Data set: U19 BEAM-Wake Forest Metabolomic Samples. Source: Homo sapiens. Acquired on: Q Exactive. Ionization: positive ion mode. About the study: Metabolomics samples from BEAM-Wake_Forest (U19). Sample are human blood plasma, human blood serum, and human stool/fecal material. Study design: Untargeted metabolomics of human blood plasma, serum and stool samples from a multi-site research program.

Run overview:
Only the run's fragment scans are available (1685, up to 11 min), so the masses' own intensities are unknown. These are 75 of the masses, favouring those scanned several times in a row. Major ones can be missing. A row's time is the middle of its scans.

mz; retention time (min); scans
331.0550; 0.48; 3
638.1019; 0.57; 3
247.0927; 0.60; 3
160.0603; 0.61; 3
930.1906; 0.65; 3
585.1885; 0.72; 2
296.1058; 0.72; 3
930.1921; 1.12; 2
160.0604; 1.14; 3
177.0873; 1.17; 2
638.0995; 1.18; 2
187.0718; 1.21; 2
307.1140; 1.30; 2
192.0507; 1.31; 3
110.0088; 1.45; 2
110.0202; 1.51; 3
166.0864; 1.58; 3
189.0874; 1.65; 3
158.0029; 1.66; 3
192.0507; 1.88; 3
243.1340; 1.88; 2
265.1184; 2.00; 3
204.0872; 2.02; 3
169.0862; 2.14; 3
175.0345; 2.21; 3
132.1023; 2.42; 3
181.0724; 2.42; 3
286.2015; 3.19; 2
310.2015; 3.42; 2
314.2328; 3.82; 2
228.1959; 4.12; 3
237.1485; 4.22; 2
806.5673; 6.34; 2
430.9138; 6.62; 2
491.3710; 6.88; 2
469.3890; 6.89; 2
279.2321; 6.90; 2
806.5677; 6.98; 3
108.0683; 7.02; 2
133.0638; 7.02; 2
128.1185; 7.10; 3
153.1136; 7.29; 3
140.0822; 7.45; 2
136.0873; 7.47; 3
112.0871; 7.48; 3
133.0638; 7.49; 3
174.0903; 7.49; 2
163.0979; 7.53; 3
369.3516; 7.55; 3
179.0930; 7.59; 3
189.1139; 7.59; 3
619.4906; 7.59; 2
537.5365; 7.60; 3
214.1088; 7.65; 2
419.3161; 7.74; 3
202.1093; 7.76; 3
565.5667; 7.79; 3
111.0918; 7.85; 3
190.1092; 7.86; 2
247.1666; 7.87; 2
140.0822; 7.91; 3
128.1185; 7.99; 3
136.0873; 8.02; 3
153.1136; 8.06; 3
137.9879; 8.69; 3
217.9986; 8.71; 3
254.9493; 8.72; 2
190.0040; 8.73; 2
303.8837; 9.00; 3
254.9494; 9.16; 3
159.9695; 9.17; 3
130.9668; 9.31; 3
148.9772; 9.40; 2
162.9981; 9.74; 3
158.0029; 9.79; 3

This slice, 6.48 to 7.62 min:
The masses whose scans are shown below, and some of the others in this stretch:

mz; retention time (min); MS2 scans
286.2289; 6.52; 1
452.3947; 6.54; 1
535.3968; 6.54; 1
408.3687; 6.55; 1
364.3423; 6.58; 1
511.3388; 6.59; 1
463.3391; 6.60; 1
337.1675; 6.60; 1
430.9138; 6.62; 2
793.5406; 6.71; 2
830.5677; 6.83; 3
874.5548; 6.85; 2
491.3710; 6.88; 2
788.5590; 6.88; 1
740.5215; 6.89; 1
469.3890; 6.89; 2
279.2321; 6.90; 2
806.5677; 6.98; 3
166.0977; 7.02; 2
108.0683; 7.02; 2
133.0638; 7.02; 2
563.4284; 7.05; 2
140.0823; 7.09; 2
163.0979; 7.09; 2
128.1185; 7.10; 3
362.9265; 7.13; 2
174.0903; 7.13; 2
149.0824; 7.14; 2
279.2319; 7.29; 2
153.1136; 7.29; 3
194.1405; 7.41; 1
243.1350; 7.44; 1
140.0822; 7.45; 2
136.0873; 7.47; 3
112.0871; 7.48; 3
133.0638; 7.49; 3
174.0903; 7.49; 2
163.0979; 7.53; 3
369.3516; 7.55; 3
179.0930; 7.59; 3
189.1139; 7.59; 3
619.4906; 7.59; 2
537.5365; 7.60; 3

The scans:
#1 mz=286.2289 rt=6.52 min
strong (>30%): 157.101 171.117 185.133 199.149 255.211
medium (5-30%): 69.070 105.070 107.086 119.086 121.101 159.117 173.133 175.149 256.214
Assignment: By mass alone: 173.133 C13H17+, 171.117 C13H15+, 159.117 C12H15+, 157.101 C12H13+, 121.101 C9H13+, 119.086 C9H11+, 107.086 C8H11+, 105.070 C8H9+, 69.070 C5H9+.

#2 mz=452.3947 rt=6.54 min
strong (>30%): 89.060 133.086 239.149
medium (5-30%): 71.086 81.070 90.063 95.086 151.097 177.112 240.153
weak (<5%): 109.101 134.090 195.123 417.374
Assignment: [M+NH4]+ of C24H50O6; probably CCCCCCCCCCCCCCOCCOCCOCCOCCOCCO or a near isomer.
Annotated peaks: 71.086: C5H11+; 81.070: C6H9+; 95.086: C7H11+; 109.101: C8H13+; 151.097: C6H15O4+; 195.123: C8H19O5+; 239.149: C10H23O6+

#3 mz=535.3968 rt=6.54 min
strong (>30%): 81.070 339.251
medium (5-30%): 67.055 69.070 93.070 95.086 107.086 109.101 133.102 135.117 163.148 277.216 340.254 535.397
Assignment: By mass alone: 163.148 C12H19+, 135.117 C10H15+, 133.102 C10H13+, 109.101 C8H13+, 107.086 C8H11+, 95.086 C7H11+, 93.070 C7H9+, 81.070 C6H9+, 69.070 C5H9+, 67.055 C5H7+. Tentative formulas, best first: C30H56NaO6+ 0.09.

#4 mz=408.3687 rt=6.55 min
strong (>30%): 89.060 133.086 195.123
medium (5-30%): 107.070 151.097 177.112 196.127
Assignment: Tentatively 2-[2-[2-(2-tetradecoxyethoxy)ethoxy]ethoxy]ethanol, CCCCCCCCCCCCCCOCCOCCOCCOCCO or a related isomer (C22H46O5, [M+NH4]+).
Annotated peaks: 107.070: C4H11O3+; 151.097: C6H15O4+; 195.123: C8H19O5+

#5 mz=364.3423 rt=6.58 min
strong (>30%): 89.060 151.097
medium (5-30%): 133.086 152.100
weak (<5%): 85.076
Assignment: Tentatively 2-[2-(2-tetradecoxyethoxy)ethoxy]ethanol, CCCCCCCCCCCCCCOCCOCCOCCO or a related isomer (C20H42O4, [M+NH4]+).
Annotated peaks: 151.097: C6H15O4+

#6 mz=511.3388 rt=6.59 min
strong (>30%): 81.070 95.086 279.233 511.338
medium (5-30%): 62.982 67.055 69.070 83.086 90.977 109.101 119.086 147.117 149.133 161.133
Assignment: By mass alone: 161.133 C12H17+, 149.133 C11H17+, 147.117 C11H15+, 119.086 C9H11+, 109.101 C8H13+, 95.086 C7H11+, 83.086 C6H11+, 81.070 C6H9+, 69.070 C5H9+, 67.055 C5H7+. Tentative formulas, best first: C27H47N2O7+ 0.18.

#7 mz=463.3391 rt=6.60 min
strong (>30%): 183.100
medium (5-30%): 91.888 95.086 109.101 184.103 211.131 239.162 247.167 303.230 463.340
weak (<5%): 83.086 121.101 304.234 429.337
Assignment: By mass alone: 109.101 C8H13+, 95.086 C7H11+.

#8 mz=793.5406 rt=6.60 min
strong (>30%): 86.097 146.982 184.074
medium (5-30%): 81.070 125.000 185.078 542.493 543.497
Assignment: By mass alone: 86.097 C5H12N+, 81.070 C6H9+.

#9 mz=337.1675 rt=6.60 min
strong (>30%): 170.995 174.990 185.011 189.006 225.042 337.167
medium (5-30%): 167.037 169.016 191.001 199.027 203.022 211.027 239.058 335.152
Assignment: Likely metal adduct ion.

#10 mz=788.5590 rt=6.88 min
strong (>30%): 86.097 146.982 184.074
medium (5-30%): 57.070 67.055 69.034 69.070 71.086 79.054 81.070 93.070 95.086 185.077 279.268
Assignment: Ion formula C44H80NNaO7P+; adduct and structure open.
Annotated peaks: 57.070: C4H9+; 67.055: C5H7+; 69.034: C4H5O+; 69.070: C5H9+; 71.086: C5H11+; 79.054: C6H7+; 81.070: C6H9+; 86.097: C5H12N+; 93.070: C7H9+; 95.086: C7H11+; 146.982: C2H5NaO4P+; 279.268: C19H35O+

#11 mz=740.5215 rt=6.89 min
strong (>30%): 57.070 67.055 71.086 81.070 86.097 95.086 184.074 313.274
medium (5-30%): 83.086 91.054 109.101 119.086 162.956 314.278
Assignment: Ion formula C41H75NO8P+; adduct and structure open. Likely class: Glycerophospholipids.
Annotated peaks: 57.070: C4H9+; 67.055: C5H7+; 71.086: C5H11+; 81.070: C6H9+; 83.086: C6H11+; 86.097: C5H12N+; 91.054: C7H7+; 95.086: C7H11+; 109.101: C8H13+; 119.086: C9H11+; 184.074: C5H15NO4P+; 313.274: C19H37O3+

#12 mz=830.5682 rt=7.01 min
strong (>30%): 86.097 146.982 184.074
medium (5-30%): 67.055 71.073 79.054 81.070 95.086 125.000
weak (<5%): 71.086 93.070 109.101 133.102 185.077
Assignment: Ion formula C46H82NNaO8P+; adduct and structure open.
Annotated peaks: 67.055: C5H7+; 71.086: C5H11+; 79.054: C6H7+; 81.070: C6H9+; 86.097: C5H12N+; 93.070: C7H9+; 95.086: C7H11+; 109.101: C8H13+; 133.102: C10H13+; 146.982: C2H5NaO4P+

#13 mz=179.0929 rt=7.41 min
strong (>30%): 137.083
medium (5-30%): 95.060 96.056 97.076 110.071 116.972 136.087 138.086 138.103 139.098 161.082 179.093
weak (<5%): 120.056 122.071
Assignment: Ion formula C8H11N4O+; adduct and structure open.
Annotated peaks: 95.060: C5H7N2+ (loss of C3H4N2O); 96.056: C4H6N3+ (loss of C4H5NO); 97.076: C5H9N2+ (loss of C3H2N2O); 110.071: C5H8N3+ (loss of C3H3NO); 120.056: C6H6N3+ (loss of C2H5NO); 122.071: C6H8N3+ (loss of C2H3NO); 136.087: C7H10N3+ (loss of HNCO); 137.083: C6H9N4+ (loss of C2H2O); 161.082: C8H9N4+ (loss of H2O); 179.093: precursor

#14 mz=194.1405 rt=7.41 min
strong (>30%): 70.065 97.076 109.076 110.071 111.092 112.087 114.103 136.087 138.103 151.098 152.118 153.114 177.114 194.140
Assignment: Ion formula C9H16N5+; adduct and structure open.
Annotated peaks: 70.065: C4H8N+; 97.076: C5H9N2+ (loss of C4H7N3); 109.076: C6H9N2+ (loss of C3H7N3); 110.071: C5H8N3+ (loss of C4H8N2); 111.092: C6H11N2+ (loss of C3H5N3); 112.087: C5H10N3+ (loss of C4H6N2); 114.103: C5H12N3+ (loss of C4H4N2); 136.087: C7H10N3+ (loss of C2H6N2); 138.103: C7H12N3+ (loss of C2H4N2); 151.098: C7H11N4+ (loss of C2H5N); 152.118: C8H14N3+ (loss of CH2N2); 153.114: C7H13N4+ (loss of C2H3N); 194.140: precursor

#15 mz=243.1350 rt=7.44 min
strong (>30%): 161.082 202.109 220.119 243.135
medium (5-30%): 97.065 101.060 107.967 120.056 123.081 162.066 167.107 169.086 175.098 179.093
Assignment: Ion formula C12H15N6+; adduct and structure open. This ion alone may not settle the call.
Annotated peaks: 120.056: C6H6N3+; 161.082: C8H9N4+ (loss of C4H6N2); 175.098: C9H11N4+ (loss of C3H4N2); 202.109: C10H12N5+ (loss of C2H3N); 243.135: precursor

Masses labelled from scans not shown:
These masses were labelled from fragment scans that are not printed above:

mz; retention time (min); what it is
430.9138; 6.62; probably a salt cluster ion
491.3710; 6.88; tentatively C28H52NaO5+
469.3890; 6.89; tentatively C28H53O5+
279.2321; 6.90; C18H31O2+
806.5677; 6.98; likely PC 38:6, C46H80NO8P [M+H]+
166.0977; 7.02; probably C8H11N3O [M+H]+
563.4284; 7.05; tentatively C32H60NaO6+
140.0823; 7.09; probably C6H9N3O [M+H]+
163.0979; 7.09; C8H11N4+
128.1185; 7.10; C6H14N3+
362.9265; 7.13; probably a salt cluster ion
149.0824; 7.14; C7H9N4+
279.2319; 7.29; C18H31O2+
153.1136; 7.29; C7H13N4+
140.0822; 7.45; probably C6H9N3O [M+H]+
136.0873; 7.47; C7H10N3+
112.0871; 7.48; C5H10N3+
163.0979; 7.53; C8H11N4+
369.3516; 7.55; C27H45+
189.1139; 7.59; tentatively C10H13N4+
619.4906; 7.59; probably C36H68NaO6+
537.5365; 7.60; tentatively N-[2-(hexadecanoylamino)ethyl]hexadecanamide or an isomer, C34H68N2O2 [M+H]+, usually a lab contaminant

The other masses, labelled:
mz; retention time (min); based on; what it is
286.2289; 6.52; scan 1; not assigned
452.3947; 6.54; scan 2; likely CCCCCCCCCCCCCCOCCOCCOCCOCCOCCO or an isomer, C24H50O6 [M+NH4]+, usually a lab contaminant
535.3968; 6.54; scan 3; not assigned
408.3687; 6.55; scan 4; tentatively 2-[2-[2-(2-tetradecoxyethoxy)ethoxy]ethoxy]ethanol or an isomer, C22H46O5 [M+NH4]+, usually a lab contaminant
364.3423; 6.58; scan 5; tentatively 2-[2-(2-tetradecoxyethoxy)ethoxy]ethanol or an isomer, C20H42O4 [M+NH4]+, usually a lab contaminant
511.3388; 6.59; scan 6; not assigned
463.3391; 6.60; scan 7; not assigned
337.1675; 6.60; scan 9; probably a metal adduct ion
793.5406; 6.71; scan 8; not assigned
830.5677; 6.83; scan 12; C46H82NNaO8P+
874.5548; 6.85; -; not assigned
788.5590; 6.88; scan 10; C44H80NNaO7P+
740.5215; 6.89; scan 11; C41H75NO8P+
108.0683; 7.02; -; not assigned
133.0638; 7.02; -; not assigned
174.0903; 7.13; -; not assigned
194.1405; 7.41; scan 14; C9H16N5+
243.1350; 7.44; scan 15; probably C12H15N6+
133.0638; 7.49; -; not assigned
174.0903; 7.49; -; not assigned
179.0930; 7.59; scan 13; C8H11N4O+